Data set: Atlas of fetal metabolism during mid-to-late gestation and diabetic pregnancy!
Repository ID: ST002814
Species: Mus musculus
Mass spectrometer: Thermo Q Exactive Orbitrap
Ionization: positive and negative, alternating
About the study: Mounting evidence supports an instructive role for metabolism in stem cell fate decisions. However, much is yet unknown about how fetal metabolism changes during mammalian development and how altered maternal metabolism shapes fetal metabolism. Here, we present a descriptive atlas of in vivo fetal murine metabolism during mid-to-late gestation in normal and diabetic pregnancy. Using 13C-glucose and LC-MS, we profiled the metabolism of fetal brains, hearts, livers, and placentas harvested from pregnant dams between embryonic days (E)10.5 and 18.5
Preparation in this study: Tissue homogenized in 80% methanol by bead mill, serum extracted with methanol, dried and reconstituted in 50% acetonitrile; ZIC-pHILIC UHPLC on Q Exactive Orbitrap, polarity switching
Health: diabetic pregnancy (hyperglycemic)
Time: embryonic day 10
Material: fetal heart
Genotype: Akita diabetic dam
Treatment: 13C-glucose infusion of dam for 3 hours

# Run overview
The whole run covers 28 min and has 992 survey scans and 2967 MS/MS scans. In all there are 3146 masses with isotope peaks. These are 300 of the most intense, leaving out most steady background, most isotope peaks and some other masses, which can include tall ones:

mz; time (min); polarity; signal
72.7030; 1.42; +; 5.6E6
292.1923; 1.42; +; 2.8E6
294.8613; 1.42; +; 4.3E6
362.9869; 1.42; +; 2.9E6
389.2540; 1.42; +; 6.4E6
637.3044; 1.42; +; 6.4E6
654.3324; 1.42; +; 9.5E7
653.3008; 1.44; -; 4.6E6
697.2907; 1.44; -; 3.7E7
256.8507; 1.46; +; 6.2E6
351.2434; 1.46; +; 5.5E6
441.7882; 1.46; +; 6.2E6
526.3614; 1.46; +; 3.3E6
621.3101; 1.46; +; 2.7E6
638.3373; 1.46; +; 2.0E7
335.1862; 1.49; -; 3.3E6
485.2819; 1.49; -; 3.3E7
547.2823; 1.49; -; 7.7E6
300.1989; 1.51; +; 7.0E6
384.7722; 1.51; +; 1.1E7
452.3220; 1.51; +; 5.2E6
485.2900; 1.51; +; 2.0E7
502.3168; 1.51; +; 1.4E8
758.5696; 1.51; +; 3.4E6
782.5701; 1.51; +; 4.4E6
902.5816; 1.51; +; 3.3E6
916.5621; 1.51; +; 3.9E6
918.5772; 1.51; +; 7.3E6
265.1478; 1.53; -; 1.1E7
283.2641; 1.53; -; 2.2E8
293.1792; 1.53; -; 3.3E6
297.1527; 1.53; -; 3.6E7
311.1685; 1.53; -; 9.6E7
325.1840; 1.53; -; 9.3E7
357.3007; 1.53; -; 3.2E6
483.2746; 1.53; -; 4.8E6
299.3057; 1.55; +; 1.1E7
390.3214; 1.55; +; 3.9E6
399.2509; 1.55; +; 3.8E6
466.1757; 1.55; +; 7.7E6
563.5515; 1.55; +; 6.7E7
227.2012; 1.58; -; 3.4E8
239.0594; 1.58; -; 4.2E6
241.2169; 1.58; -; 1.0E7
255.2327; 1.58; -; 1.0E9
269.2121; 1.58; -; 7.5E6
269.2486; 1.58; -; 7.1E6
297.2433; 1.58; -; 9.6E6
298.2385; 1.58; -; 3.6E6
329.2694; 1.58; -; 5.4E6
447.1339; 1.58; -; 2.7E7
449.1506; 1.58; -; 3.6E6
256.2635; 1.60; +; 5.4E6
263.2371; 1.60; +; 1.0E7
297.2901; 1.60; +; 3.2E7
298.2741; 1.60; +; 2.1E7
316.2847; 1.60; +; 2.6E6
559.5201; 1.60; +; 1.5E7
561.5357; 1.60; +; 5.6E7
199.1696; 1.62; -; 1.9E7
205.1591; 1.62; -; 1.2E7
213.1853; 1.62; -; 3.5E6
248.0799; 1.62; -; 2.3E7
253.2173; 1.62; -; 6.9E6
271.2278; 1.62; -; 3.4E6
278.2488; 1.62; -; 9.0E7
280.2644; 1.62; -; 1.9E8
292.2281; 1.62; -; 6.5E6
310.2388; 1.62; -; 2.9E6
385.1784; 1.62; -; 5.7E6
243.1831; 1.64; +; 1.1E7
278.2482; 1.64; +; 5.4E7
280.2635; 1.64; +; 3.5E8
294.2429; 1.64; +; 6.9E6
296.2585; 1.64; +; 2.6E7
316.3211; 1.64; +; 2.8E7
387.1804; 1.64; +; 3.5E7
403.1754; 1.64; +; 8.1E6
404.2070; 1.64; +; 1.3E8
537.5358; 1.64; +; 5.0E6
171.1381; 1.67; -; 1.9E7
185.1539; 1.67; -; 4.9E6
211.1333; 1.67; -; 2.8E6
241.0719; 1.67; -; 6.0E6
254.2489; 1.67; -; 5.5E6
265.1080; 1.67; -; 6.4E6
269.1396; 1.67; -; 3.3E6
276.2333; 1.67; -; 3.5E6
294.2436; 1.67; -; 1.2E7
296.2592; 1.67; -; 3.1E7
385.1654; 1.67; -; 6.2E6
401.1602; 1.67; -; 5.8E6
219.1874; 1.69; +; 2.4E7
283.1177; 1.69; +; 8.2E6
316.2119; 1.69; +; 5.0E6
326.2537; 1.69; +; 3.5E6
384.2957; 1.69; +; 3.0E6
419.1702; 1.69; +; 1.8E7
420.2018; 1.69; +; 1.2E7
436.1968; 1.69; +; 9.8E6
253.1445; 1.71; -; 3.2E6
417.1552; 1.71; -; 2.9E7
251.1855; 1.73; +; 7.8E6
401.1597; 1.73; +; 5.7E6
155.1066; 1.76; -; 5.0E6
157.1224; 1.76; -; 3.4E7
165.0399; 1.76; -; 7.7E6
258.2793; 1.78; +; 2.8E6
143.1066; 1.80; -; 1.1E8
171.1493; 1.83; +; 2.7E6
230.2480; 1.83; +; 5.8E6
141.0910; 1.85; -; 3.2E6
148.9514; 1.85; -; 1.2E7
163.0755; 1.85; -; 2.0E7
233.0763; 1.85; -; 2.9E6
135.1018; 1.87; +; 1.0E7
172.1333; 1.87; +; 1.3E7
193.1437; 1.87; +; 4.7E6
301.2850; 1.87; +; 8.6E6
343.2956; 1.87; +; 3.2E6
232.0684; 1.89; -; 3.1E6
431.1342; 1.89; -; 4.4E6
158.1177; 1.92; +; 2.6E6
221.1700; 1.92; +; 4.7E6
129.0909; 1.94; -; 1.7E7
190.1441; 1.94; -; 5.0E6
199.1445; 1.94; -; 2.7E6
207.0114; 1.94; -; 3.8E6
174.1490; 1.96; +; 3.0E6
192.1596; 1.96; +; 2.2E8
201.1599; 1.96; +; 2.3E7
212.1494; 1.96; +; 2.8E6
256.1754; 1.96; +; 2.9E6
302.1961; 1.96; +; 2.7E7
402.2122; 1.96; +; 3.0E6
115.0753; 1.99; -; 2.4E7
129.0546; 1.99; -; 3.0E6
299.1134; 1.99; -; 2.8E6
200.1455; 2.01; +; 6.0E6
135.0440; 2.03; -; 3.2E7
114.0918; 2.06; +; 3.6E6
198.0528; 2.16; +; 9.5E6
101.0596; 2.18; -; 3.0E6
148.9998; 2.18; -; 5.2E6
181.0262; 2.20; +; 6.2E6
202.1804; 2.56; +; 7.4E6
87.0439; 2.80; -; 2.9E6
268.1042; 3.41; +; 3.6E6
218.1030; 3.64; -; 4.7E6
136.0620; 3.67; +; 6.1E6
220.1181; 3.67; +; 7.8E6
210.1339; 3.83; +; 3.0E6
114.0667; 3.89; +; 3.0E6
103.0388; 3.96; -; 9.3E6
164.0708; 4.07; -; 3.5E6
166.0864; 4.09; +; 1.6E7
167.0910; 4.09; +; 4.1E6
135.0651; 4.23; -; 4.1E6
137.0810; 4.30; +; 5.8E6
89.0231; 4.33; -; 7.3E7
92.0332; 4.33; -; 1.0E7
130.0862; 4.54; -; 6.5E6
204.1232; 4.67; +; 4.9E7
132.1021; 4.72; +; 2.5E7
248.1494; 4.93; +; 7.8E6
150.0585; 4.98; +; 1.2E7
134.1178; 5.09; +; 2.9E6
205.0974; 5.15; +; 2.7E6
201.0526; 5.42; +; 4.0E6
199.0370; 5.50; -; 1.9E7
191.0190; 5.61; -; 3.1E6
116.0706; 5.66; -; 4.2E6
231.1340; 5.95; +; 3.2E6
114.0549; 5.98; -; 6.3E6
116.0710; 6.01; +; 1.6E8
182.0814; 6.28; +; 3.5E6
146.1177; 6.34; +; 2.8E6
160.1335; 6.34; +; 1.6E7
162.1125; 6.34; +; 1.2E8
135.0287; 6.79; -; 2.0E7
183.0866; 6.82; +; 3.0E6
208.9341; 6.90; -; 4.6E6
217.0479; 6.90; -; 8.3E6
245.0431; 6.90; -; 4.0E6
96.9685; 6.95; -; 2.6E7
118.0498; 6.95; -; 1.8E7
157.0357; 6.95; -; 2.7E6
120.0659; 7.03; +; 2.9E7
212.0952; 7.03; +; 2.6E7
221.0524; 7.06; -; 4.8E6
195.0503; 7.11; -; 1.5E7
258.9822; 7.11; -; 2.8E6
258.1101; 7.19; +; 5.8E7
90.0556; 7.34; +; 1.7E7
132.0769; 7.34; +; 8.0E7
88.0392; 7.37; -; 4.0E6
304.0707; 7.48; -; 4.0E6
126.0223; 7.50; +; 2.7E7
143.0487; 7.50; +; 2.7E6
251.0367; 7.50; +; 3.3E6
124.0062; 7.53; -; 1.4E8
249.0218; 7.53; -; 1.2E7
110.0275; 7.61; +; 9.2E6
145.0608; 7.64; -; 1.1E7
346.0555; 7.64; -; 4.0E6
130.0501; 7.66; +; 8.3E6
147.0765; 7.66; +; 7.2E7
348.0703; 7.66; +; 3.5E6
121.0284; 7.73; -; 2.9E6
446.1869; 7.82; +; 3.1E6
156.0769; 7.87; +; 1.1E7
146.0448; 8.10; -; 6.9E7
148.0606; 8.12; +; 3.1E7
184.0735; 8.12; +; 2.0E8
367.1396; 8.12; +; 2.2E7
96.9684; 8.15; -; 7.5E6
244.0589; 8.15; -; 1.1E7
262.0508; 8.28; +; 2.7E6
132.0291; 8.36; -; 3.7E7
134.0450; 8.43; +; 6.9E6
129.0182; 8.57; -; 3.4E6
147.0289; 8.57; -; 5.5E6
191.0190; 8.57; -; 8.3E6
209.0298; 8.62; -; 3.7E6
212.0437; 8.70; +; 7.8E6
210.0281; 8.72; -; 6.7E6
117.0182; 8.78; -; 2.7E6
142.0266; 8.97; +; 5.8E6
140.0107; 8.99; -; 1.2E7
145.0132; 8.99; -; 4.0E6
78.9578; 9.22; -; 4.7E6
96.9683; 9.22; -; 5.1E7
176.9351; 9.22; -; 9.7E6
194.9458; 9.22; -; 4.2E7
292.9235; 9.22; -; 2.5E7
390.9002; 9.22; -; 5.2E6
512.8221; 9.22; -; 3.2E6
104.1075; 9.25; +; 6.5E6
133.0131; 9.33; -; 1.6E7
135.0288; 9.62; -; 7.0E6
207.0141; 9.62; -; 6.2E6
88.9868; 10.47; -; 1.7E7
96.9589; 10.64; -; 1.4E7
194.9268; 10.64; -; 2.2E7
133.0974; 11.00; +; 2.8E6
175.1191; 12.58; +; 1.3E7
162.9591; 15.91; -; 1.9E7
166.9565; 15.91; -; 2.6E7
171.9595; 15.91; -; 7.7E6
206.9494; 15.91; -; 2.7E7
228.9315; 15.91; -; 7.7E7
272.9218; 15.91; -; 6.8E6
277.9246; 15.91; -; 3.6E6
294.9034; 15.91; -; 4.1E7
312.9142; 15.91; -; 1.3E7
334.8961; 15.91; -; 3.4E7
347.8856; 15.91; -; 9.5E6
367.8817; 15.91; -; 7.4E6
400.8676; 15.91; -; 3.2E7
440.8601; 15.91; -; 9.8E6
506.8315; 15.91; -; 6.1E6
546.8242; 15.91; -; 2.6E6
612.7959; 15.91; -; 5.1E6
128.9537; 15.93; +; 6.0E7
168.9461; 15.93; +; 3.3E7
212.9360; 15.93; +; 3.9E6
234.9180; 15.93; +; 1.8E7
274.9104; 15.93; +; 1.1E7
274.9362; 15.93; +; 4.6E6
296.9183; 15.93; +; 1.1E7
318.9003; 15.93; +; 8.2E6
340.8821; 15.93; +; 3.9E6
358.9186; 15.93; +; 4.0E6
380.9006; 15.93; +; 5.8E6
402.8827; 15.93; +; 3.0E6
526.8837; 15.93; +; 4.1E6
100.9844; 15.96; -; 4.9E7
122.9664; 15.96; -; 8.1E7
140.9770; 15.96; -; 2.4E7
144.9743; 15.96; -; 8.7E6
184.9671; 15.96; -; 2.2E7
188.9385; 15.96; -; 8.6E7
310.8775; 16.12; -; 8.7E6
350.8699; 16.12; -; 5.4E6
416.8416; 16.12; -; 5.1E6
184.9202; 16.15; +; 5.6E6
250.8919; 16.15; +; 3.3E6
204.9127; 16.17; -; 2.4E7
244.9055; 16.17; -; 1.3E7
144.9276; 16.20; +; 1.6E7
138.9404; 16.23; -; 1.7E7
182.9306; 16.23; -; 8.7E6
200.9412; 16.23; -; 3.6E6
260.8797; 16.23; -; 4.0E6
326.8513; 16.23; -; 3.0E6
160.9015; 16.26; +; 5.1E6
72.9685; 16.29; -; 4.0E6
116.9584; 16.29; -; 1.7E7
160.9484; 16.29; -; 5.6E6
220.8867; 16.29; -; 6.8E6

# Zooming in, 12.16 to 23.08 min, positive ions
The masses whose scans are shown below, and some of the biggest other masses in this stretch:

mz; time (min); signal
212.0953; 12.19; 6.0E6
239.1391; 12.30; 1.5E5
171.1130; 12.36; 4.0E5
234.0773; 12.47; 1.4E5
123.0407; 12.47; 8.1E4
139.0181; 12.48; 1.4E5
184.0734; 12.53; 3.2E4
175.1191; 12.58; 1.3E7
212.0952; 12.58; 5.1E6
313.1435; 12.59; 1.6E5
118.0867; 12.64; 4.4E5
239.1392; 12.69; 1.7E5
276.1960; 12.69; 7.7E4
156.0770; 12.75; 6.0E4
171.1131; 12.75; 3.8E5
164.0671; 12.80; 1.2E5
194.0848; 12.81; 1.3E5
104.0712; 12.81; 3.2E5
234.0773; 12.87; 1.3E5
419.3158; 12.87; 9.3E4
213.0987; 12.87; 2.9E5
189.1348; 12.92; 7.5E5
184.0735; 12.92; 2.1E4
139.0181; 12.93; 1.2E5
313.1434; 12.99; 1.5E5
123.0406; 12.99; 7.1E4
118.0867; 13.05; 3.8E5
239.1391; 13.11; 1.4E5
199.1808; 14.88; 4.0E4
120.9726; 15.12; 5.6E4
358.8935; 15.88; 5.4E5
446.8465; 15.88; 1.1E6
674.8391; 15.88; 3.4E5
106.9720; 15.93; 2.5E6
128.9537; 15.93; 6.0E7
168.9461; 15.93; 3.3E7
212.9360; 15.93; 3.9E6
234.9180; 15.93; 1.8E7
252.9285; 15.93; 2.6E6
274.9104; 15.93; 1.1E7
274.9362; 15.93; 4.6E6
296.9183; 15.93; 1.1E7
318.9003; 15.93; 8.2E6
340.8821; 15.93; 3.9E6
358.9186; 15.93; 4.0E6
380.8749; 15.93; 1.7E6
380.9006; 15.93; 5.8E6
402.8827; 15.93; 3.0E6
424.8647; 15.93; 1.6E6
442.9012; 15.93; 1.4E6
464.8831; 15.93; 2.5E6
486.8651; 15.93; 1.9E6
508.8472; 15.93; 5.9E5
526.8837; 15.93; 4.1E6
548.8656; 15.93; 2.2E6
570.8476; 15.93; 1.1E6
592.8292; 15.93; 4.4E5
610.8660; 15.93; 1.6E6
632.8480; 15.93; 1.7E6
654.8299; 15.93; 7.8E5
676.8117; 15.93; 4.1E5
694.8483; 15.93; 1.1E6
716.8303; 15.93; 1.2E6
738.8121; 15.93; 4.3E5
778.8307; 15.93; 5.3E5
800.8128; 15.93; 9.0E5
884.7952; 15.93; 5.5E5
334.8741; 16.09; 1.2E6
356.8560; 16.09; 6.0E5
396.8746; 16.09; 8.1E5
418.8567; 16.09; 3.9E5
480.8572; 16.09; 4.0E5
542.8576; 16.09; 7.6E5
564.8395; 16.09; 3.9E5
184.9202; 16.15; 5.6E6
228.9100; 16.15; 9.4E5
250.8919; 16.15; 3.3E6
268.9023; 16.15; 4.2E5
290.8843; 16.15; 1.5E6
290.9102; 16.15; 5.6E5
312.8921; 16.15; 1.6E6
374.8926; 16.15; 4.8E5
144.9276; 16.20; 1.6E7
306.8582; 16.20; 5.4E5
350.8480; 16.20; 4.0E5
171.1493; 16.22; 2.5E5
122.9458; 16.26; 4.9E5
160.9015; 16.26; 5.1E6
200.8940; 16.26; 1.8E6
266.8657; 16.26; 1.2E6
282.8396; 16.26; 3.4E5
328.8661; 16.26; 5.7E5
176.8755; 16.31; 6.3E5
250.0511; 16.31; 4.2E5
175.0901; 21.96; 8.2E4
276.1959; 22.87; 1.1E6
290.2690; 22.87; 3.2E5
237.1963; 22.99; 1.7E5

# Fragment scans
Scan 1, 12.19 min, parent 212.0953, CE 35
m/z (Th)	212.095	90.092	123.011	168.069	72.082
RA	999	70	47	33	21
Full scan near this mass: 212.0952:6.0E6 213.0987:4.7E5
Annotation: Ion formula C7H18NO4S+; adduct and structure open. (p = 1.00). Likely class: Organic sulfonic acids and derivatives.
Assigned peaks: 72.082 C4H10N+; 90.092 C4H12NO+; 123.011 C3H7O3S+; 168.069 C5H14NO3S+; 212.095 C7H18NO4S+ (precursor)

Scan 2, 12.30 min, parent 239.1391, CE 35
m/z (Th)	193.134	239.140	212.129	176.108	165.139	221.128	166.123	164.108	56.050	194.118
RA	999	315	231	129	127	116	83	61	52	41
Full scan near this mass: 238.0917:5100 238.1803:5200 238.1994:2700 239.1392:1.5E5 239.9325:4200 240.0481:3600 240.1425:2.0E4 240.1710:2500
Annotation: Ion formula C12H19N2O3+; adduct and structure open. (p = 0.98). Likely class: Carboxylic acids and derivatives.
Candidates for C12H18N2O3 [M+H]+, with the chance of each: O=C(O)C1C2CNCC(C2)C2CCCC(=O)N21: 0.04; 2-amino-6-(2-formyl-5-methylpyrrol-1-yl)hexanoic acid, Cc1ccc(C=O)n1CCCCC(N)C(=O)O (in silico): 0.04; O=C(O)C1CC2(CN1)CC1(CCCC1)NC2=O: 0.03; not listed: 0.89
Assigned peaks: 56.050 C3H6N+; 164.108 C10H14NO+; 165.139 C10H17N2+; 166.123 C10H16NO+; 176.108 C11H14NO+; 193.134 C11H17N2O+; 194.118 C11H16NO2+; 212.129 C11H18NO3+; 221.128 C12H17N2O2+; 239.140 C12H19N2O3+ (precursor)

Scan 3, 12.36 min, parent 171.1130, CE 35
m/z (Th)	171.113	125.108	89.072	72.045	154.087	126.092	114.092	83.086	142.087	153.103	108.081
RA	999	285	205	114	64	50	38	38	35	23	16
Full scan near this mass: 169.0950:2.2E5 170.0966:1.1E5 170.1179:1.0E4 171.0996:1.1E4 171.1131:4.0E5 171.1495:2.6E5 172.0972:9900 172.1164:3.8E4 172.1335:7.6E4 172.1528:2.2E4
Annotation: Ion formula C8H15N2O2+; adduct and structure open. (p = 0.99).
Assigned peaks: 72.045 C3H6NO+; 83.086 C6H11+; 89.072 C3H9N2O+; 108.081 C7H10N+; 114.092 C6H12NO+; 125.108 C7H13N2+; 126.092 C7H12NO+; 142.087 C7H12NO2+; 153.103 C8H13N2O+; 154.087 C8H12NO2+; 171.113 C8H15N2O2+ (precursor)

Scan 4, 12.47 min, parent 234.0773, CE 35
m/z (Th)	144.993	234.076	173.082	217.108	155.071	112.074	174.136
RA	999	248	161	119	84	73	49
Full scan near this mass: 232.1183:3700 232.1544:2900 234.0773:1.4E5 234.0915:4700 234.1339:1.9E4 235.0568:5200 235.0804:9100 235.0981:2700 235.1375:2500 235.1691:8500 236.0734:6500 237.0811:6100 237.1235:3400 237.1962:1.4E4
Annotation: [M+Na]+ of C7H17NO4S; best candidate, uncertain: C[N+](C)(CCO)CCCS(=O)(=O)[O-]. (p = 0.59). Likely class: Organic sulfonic acids and derivatives.
Candidates for C7H17NO4S [M+Na]+, with the chance of each: C[N+](C)(CCO)CCCS(=O)(=O)[O-]: 0.59; not listed: 0.41
Assigned peaks: 112.074 C4H11NNaO+; 144.993 C3H6NaO3S+; 234.076 C7H17NNaO4S+ (precursor)

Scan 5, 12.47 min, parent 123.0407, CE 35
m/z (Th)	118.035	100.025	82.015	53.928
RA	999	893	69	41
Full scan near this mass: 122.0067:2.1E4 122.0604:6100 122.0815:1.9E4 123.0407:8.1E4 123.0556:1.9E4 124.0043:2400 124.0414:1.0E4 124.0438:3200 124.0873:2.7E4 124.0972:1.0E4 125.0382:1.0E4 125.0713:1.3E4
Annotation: Reads as magnesium adduct ion (MgC4H7N2O+). (p = 0.90)

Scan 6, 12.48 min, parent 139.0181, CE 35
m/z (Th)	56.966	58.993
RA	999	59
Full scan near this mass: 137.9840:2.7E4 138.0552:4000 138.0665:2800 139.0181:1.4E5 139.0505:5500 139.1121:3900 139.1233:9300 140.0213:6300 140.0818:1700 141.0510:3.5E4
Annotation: Reads as calcium adduct ion (CaC4H7N2O+). A better scan would help confirm this. (p = 0.90)

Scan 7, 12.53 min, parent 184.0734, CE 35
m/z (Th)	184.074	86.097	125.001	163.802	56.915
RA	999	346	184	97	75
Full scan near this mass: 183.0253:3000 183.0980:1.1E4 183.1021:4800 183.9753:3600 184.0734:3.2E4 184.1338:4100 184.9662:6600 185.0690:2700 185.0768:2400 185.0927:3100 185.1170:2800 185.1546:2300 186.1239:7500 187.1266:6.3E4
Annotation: Ion formula C5H15NO4P+; adduct and structure open. (p = 0.98). Likely class: Organic phosphoric acids and derivatives.
Assigned peaks: 86.097 C5H12N+; 125.001 C2H6O4P+; 184.074 C5H15NO4P+ (precursor)

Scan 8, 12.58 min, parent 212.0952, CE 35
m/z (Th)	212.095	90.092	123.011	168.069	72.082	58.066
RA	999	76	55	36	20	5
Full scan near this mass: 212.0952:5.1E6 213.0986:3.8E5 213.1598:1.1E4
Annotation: Ion formula C7H18NO4S+; adduct and structure open. (p = 1.00). Likely class: Organic sulfonic acids and derivatives.
Assigned peaks: 58.066 C3H8N+; 72.082 C4H10N+; 90.092 C4H12NO+; 123.011 C3H7O3S+; 168.069 C5H14NO3S+; 212.095 C7H18NO4S+ (precursor)

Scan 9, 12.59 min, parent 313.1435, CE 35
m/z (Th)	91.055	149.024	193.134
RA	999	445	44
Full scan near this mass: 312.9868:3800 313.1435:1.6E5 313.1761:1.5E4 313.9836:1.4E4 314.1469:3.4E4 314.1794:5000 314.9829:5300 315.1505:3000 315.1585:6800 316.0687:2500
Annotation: Likely Benzyl butyl phthalate, CCCCOC(=O)c1ccccc1C(=O)OCc1ccccc1 or a close isomer (C19H20O4, [M+H]+). (p = 0.86). Likely class: Benzene and substituted derivatives.
Assigned peaks: 91.055 C7H7+; 149.024 C8H5O3+

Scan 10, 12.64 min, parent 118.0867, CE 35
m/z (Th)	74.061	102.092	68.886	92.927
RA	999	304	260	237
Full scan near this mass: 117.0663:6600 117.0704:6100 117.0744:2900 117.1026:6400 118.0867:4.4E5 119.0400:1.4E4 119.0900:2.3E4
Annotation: Ion formula C5H12NO2+; adduct and structure open. (p = 1.00).
Assigned peaks: 74.061 C3H8NO+

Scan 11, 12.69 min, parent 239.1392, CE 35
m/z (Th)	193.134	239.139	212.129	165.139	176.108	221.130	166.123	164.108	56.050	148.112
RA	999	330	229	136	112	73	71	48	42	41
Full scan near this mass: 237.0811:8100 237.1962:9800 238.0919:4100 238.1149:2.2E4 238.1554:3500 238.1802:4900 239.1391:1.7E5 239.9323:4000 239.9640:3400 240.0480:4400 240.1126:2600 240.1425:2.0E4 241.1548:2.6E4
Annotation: Ion formula C12H19N2O3+; adduct and structure open. (p = 0.98). Likely class: Carboxylic acids and derivatives.
Candidates for C12H18N2O3 [M+H]+, with the chance of each: O=C(O)C1C2CNCC(C2)C2CCCC(=O)N21: 0.04; 2-amino-6-(2-formyl-5-methylpyrrol-1-yl)hexanoic acid, Cc1ccc(C=O)n1CCCCC(N)C(=O)O (in silico): 0.04; O=C(O)C1CC2(CN1)CC1(CCCC1)NC2=O: 0.03; not listed: 0.89
Assigned peaks: 56.050 C3H6N+; 148.112 C10H14N+; 164.108 C10H14NO+; 165.139 C10H17N2+; 166.123 C10H16NO+; 176.108 C11H14NO+; 193.134 C11H17N2O+; 212.129 C11H18NO3+; 221.130 C12H17N2O2+; 239.139 C12H19N2O3+ (precursor)

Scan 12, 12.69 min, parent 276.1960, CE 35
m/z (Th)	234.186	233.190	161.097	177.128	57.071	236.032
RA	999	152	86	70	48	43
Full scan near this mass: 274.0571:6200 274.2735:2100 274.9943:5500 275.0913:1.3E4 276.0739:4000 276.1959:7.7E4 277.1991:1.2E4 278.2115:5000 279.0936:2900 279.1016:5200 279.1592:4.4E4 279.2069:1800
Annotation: Ion formula C17H26NO2+; adduct and structure open. (p = 0.93).
Candidates for C17H25NO2 [M+H]+, with the chance of each: CC(C)(C)c1cc(C2CC(=O)N2)cc(C(C)(C)C)c1O (in silico): 0.10; 3-(3,5-ditert-butyl-2-hydroxyphenyl)prop-2-enamide, CC(C)(C)c1cc(C=CC(N)=O)c(O)c(C(C)(C)C)c1: 0.03; not listed: 0.87
Assigned peaks: 57.071 C4H9+; 161.097 C11H13O+; 177.128 C12H17O+; 233.190 C16H25O+; 234.186 C15H24NO+

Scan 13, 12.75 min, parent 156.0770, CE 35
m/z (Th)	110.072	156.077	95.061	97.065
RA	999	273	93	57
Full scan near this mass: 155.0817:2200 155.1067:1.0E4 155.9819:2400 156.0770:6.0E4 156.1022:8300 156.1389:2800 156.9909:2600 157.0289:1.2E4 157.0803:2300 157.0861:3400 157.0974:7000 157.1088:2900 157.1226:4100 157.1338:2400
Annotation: Likely formula C6H9N3O2 ([M+H]+, ion C6H10N3O2+). (p = 0.81).
Candidates for C6H9N3O2 [M+H]+, with the chance of each: histidine, NC(Cc1c[nH]cn1)C(=O)O: 0.33; 3-Imidazolyl-alanine, NC(Cc1ncc[nH]1)C(=O)O: 0.05; Cc1ncc(N)n1CC(=O)O (in silico): 0.03; not listed: 0.59
Assigned peaks: 95.061 C5H7N2+; 110.072 C5H8N3+; 156.077 C6H10N3O2+ (precursor)

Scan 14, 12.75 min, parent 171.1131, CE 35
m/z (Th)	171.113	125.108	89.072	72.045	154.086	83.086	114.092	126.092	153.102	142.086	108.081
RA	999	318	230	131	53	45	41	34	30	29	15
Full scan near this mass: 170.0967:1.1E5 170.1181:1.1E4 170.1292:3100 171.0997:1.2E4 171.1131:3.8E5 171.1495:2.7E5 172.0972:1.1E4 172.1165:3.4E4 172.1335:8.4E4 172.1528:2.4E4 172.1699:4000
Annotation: Ion formula C8H15N2O2+; adduct and structure open. (p = 0.99).
Candidates for C8H14N2O2 [M+H]+, with the chance of each: 1,5-diazecane-2,6-dione, O=C1CCCCNC(=O)CCN1: 0.10; not listed: 0.90
Assigned peaks: 72.045 C3H6NO+; 83.086 C6H11+; 89.072 C3H9N2O+; 108.081 C7H10N+; 114.092 C6H12NO+; 125.108 C7H13N2+; 126.092 C7H12NO+; 142.086 C7H12NO2+; 153.102 C8H13N2O+; 154.086 C8H12NO2+; 171.113 C8H15N2O2+ (precursor)

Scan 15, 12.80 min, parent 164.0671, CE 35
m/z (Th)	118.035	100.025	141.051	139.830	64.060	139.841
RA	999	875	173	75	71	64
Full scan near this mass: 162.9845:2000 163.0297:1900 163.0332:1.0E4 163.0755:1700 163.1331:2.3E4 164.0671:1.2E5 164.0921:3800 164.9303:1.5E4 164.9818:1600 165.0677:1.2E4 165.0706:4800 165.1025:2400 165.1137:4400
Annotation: Reads as magnesium adduct ion (MgC6H10N3O+). (p = 0.65)

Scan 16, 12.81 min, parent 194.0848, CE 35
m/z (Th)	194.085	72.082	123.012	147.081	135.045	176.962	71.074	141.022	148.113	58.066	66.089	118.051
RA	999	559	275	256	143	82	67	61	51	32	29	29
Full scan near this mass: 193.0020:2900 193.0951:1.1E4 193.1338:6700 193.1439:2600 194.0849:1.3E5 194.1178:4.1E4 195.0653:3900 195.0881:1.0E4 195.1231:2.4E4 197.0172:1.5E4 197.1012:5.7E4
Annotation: Tentative composition C7H16NO3S+. (p = 0.77).
Assigned peaks: 58.066 C3H8N+; 72.082 C4H10N+; 118.051 C4H8NO3+; 123.012 C3H7O3S+; 194.085 C7H16NO3S+ (precursor)

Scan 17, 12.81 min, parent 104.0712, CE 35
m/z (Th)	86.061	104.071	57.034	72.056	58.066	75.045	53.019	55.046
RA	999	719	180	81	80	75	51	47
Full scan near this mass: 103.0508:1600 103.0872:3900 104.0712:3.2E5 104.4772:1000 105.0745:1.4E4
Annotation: [M+H]+ of C4H9NO2; best candidate, uncertain: 3-aminoisobutanoic acid, CC(CN)C(=O)O. (p = 0.62).
Candidates for C4H9NO2 [M+H]+, with the chance of each: 3-aminoisobutanoic acid, CC(CN)C(=O)O: 0.62; not listed: 0.38
Assigned peaks: 57.034 C3H5O+; 58.066 C3H8N+; 75.045 C3H7O2+; 86.061 C4H8NO+; 104.071 C4H10NO2+ (precursor)

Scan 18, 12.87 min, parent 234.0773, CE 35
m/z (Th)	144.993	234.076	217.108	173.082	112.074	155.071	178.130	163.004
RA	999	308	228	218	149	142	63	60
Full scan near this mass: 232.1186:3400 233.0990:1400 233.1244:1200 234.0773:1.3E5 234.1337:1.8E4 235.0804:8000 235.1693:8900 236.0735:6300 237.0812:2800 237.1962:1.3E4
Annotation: [M+Na]+ of C7H17NO4S; best candidate, uncertain: C[N+](C)(CCO)CCCS(=O)(=O)[O-]. (p = 0.59). Likely class: Organic sulfonic acids and derivatives.
Candidates for C7H17NO4S [M+Na]+, with the chance of each: C[N+](C)(CCO)CCCS(=O)(=O)[O-]: 0.59; not listed: 0.41
Assigned peaks: 112.074 C4H11NNaO+; 144.993 C3H6NaO3S+; 163.004 C3H8NaO4S+; 234.076 C7H17NNaO4S+ (precursor)

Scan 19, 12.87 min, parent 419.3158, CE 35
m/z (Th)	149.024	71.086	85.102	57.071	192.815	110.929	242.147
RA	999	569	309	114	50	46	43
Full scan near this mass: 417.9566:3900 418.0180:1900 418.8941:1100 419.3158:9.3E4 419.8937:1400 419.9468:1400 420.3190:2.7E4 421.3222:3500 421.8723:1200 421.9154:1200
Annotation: Formula only (level 4): ion C26H43O4+; adduct uncertain.
Assigned peaks: 57.071 C4H9+; 71.086 C5H11+; 85.102 C6H13+; 149.024 C8H5O3+

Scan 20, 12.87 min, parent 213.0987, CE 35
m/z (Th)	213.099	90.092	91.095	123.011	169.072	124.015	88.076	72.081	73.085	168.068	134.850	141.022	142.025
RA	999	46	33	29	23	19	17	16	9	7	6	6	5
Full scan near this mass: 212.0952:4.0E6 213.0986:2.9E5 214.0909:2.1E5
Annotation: Ion formula C7H18NO4S+; adduct and structure open. (p = 0.98) Likely class: Organic sulfonic acids and derivatives. What was isolated is the M+1 isotope of that ion.

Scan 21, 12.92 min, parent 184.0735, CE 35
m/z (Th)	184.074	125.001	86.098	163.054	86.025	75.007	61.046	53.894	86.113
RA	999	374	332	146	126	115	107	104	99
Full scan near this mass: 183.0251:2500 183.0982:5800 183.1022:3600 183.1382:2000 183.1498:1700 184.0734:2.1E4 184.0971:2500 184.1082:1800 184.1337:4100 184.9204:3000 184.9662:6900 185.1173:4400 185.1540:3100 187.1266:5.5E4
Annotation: Ion formula C5H15NO4P+; adduct and structure open. A better scan would help confirm this. (p = 0.98).
Assigned peaks: 86.098 C5H12N+; 125.001 C2H6O4P+; 184.074 C5H15NO4P+ (precursor)

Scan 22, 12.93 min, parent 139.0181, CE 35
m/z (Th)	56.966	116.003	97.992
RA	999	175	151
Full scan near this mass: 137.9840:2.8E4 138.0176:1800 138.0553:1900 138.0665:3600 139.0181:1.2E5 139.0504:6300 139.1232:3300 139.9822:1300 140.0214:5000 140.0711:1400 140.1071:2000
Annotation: Reads as calcium adduct ion (CaC4H7N2O+). A better scan would help confirm this. (p = 0.90)

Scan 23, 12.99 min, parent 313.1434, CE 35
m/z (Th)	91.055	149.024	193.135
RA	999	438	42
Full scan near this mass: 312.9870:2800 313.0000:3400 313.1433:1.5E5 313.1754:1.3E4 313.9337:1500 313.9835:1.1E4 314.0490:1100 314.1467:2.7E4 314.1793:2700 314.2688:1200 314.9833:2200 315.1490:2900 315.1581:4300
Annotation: Likely Benzyl butyl phthalate, CCCCOC(=O)c1ccccc1C(=O)OCc1ccccc1 or a close isomer (C19H20O4, [M+H]+). (p = 0.86).
Assigned peaks: 91.055 C7H7+; 149.024 C8H5O3+

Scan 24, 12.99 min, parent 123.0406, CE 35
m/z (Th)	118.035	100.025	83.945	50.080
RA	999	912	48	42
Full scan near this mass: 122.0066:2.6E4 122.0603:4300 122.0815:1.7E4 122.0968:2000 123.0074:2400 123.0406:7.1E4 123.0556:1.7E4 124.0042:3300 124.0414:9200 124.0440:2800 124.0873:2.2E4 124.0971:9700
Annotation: Reads as magnesium adduct ion (MgC4H7N2O+). A better scan would help confirm this. (p = 0.88)

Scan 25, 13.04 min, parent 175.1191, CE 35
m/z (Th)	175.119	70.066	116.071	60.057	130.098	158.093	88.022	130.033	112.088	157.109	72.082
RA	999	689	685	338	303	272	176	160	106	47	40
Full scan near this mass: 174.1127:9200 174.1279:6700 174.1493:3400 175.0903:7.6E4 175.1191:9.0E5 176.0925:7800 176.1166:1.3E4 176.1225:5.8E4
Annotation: C6H14N4O2, seen as [M+H]+. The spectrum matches Arginine, N=C(N)NCCCC(N)C(=O)O (MSI level 2).
Assigned peaks: 70.066 C4H8N+; 72.082 C4H10N+; 112.088 C5H10N3+; 116.071 C5H10NO2+; 130.098 C5H12N3O+; 157.109 C6H13N4O+; 158.093 C6H12N3O2+; 175.119 C6H15N4O2+ (precursor)

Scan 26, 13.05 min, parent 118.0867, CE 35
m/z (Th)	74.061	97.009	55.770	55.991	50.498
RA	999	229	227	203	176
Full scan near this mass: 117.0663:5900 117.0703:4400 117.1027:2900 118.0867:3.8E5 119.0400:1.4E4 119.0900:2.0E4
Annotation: Ion formula C5H12NO2+; adduct and structure open. (p = 1.00).
Assigned peaks: 74.061 C3H8NO+

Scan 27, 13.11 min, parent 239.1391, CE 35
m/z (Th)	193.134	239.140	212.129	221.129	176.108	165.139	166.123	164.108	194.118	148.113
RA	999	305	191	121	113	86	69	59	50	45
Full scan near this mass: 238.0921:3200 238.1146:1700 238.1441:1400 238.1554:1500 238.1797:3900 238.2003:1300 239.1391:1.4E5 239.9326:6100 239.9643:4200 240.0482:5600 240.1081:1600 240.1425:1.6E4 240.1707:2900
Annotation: Ion formula C12H19N2O3+; adduct and structure open. (p = 0.98). Likely class: Carboxylic acids and derivatives.
Candidates for C12H18N2O3 [M+H]+, with the chance of each: O=C(O)C1C2CNCC(C2)C2CCCC(=O)N21: 0.04; 2-amino-6-(2-formyl-5-methylpyrrol-1-yl)hexanoic acid, Cc1ccc(C=O)n1CCCCC(N)C(=O)O (in silico): 0.04; O=C(O)C1CC2(CN1)CC1(CCCC1)NC2=O: 0.03; not listed: 0.89
Assigned peaks: 148.113 C10H14N+; 164.108 C10H14NO+; 165.139 C10H17N2+; 166.123 C10H16NO+; 176.108 C11H14NO+; 193.134 C11H17N2O+; 194.118 C11H16NO2+; 212.129 C11H18NO3+; 221.129 C12H17N2O2+; 239.140 C12H19N2O3+ (precursor)

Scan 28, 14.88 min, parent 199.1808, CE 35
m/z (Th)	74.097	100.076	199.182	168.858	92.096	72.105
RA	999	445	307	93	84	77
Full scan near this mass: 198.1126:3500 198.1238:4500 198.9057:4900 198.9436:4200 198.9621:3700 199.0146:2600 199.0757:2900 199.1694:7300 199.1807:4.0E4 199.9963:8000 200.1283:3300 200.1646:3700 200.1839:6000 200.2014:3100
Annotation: Likely formula C11H22N2O ([M+H]+, ion C11H23N2O+). (p = 0.77). Likely class: Organic carbonic acids and derivatives.
Candidates for C11H22N2O [M+H]+, with the chance of each: 3-cyclohexyl-1,1-diethylurea, CCN(CC)C(=O)NC1CCCCC1: 0.40; CCCN1CN2CCOC2C(C)(C)C1: 0.05; not listed: 0.55
Assigned peaks: 74.097 C4H12N+; 100.076 C5H10NO+; 199.182 C11H23N2O+ (precursor)

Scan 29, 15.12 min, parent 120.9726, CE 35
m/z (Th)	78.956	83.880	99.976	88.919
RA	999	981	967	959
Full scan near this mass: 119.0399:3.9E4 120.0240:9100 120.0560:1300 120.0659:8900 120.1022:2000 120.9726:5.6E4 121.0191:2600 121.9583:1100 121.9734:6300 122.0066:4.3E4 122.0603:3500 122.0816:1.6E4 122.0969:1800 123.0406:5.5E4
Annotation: Reads as inorganic or metal-containing ion. (p = 0.65)

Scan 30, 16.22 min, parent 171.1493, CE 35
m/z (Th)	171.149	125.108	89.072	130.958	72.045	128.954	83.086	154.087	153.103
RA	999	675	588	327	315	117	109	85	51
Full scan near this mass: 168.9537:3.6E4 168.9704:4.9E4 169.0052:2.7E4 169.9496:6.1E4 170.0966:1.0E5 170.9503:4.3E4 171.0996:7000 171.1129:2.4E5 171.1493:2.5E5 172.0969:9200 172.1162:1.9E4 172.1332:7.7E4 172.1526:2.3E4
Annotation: Likely formula C9H18N2O ([M+H]+, ion C9H19N2O+). (p = 0.93).
Candidates for C9H18N2O [M+H]+, with the chance of each: 3-Cyclohexyl-1,1-dimethylurea, CN(C)C(=O)NC1CCCCC1: 0.32; not listed: 0.68
Assigned peaks: 72.045 C3H6NO+; 83.086 C6H11+; 89.072 C3H9N2O+; 125.108 C7H13N2+; 171.149 C9H19N2O+ (precursor)

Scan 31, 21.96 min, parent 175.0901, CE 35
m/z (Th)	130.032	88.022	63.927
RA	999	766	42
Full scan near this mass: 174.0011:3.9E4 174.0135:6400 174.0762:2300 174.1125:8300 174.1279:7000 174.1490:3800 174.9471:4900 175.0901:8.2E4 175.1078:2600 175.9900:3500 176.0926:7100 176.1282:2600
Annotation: Ion formula C7H15N2OS+; adduct and structure open. (p = 0.92).
Candidates for C7H14N2OS [M+H]+, with the chance of each: N,N-dimethylmorpholine-4-carbothioamide, CN(C)C(=S)N1CCOCC1: 0.33; 1,1,3-trimethyl-3-(2-oxopropyl)thiourea, CC(=O)CN(C)C(=S)N(C)C: 0.05; not listed: 0.62
Assigned peaks: 88.022 C3H6NS+; 130.032 C5H8NOS+

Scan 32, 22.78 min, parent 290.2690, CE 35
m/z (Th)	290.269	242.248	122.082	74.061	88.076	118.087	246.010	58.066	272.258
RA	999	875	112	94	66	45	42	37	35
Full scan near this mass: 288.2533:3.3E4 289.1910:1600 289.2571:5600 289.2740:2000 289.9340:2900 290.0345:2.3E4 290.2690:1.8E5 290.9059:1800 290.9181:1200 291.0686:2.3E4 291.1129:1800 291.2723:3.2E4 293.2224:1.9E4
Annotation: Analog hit: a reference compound | CCCCCCCCCCCCCNC(CO)C(=O)O | [M+H]+ | delta +2.0157 | +H2. Formula C16H35NO3, [M+H]+. The link is tentative.
Assigned peaks: 58.066 C3H8N+; 74.061 C3H8NO+; 242.248 C15H32NO+; 272.258 C16H34NO2+; 290.269 C16H36NO3+ (precursor)

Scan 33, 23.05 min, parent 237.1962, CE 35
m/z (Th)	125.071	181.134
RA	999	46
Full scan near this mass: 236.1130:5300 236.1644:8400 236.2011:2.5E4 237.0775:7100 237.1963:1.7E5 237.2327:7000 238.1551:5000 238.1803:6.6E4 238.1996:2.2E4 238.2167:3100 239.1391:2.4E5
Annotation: Likely formula C14H24N2O ([M+H]+, ion C14H25N2O+). (p = 0.98).
Assigned peaks: 125.071 C6H9N2O+; 181.134 C10H17N2O+

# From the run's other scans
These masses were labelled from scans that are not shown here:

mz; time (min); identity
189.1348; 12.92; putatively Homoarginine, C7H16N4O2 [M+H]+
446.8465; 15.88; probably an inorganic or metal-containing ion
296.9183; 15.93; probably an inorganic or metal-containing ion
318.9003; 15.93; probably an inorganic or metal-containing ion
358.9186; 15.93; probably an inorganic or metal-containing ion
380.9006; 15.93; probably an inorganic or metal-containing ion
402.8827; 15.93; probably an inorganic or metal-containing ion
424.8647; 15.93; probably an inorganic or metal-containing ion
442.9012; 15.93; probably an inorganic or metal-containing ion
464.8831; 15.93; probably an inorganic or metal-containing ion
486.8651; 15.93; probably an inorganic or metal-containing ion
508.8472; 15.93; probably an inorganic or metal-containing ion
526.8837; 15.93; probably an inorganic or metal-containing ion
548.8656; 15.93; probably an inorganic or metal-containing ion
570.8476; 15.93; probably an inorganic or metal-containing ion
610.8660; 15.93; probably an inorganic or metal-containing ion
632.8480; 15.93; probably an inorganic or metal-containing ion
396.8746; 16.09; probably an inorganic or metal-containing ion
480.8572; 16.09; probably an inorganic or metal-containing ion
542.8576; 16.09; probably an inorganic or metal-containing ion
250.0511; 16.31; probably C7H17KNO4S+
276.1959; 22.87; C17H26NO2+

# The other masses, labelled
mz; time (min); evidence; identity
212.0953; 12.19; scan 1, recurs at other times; C7H18NO4S+ (perhaps background, or a peak's tail)
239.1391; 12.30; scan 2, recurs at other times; C12H19N2O3+ (perhaps background, or a peak's tail)
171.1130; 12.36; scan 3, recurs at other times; C8H15N2O2+ (perhaps background, or a peak's tail)
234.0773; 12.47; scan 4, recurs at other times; tentatively C[N+](C)(CCO)CCCS(=O)(=O)[O-], C7H17NO4S [M+Na]+, usually a lab contaminant (perhaps background, or a peak's tail)
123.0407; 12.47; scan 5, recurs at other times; probably a magnesium adduct ion (perhaps background, or a peak's tail)
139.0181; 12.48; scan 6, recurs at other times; probably a calcium adduct ion (perhaps background, or a peak's tail)
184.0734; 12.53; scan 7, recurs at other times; C5H15NO4P+ (perhaps background, or a peak's tail)
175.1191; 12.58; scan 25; putatively Arginine, C6H14N4O2 [M+H]+
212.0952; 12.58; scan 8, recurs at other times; C7H18NO4S+ (perhaps background, or a peak's tail)
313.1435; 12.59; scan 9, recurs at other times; likely Benzyl butyl phthalate or an isomer, C19H20O4 [M+H]+, usually a lab contaminant (perhaps background, or a peak's tail)
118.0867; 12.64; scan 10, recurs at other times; C5H12NO2+ (perhaps background, or a peak's tail)
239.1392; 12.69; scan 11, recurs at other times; C12H19N2O3+ (perhaps background, or a peak's tail)
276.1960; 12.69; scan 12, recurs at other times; C17H26NO2+ (perhaps background, or a peak's tail)
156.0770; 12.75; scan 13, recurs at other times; probably C6H9N3O2 [M+H]+ (perhaps background, or a peak's tail)
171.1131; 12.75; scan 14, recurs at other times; C8H15N2O2+ (perhaps background, or a peak's tail)
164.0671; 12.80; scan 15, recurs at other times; probably a magnesium adduct ion (perhaps background, or a peak's tail)
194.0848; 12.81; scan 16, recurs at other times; tentatively C7H16NO3S+ (perhaps background, or a peak's tail)
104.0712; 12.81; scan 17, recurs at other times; tentatively 3-aminoisobutanoic acid, C4H9NO2 [M+H]+ (perhaps background, or a peak's tail)
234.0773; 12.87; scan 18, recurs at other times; tentatively C[N+](C)(CCO)CCCS(=O)(=O)[O-], C7H17NO4S [M+Na]+, usually a lab contaminant (perhaps background, or a peak's tail)
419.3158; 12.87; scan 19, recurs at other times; C26H43O4+ (perhaps background, or a peak's tail)
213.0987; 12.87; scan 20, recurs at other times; perhaps an isotope peak of C7H18NO4S+ (perhaps background, or a peak's tail)
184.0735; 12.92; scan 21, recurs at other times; probably C5H15NO4P+ (perhaps background, or a peak's tail)
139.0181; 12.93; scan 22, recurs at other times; probably a calcium adduct ion (perhaps background, or a peak's tail)
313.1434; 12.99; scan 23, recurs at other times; likely Benzyl butyl phthalate or an isomer, C19H20O4 [M+H]+, usually a lab contaminant (perhaps background, or a peak's tail)
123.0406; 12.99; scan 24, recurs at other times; probably a magnesium adduct ion (perhaps background, or a peak's tail)
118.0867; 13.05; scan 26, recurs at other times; C5H12NO2+ (perhaps background, or a peak's tail)
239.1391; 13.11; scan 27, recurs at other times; C12H19N2O3+ (perhaps background, or a peak's tail)
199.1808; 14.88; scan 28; probably C11H22N2O [M+H]+
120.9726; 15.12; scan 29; probably an inorganic or metal-containing ion
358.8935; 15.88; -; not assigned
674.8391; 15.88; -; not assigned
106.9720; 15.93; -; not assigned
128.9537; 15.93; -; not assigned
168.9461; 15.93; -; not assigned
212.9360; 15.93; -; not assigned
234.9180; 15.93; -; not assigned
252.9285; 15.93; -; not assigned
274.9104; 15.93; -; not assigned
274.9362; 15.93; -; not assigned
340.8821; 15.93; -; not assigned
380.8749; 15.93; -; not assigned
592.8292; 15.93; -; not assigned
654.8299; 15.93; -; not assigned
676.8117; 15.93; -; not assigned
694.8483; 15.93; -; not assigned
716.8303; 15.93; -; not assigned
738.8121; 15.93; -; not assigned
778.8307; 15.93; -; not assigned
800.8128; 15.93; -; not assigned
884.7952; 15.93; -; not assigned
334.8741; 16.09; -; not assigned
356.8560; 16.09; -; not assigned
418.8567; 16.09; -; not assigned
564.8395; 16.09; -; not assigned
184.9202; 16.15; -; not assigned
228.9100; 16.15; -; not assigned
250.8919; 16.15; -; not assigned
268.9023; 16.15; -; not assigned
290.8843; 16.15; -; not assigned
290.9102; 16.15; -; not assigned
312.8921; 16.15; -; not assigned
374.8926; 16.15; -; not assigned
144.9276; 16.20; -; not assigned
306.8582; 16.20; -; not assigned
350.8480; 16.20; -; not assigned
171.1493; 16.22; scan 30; probably C9H18N2O [M+H]+
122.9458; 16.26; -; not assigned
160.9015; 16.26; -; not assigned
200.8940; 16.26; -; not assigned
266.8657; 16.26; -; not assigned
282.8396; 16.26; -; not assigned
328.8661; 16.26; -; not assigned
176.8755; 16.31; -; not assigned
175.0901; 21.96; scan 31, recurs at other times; C7H15N2OS+ (perhaps background, or a peak's tail)
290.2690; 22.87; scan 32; probably C16H35NO3 [M+H]+
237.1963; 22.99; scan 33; probably C14H24N2O [M+H]+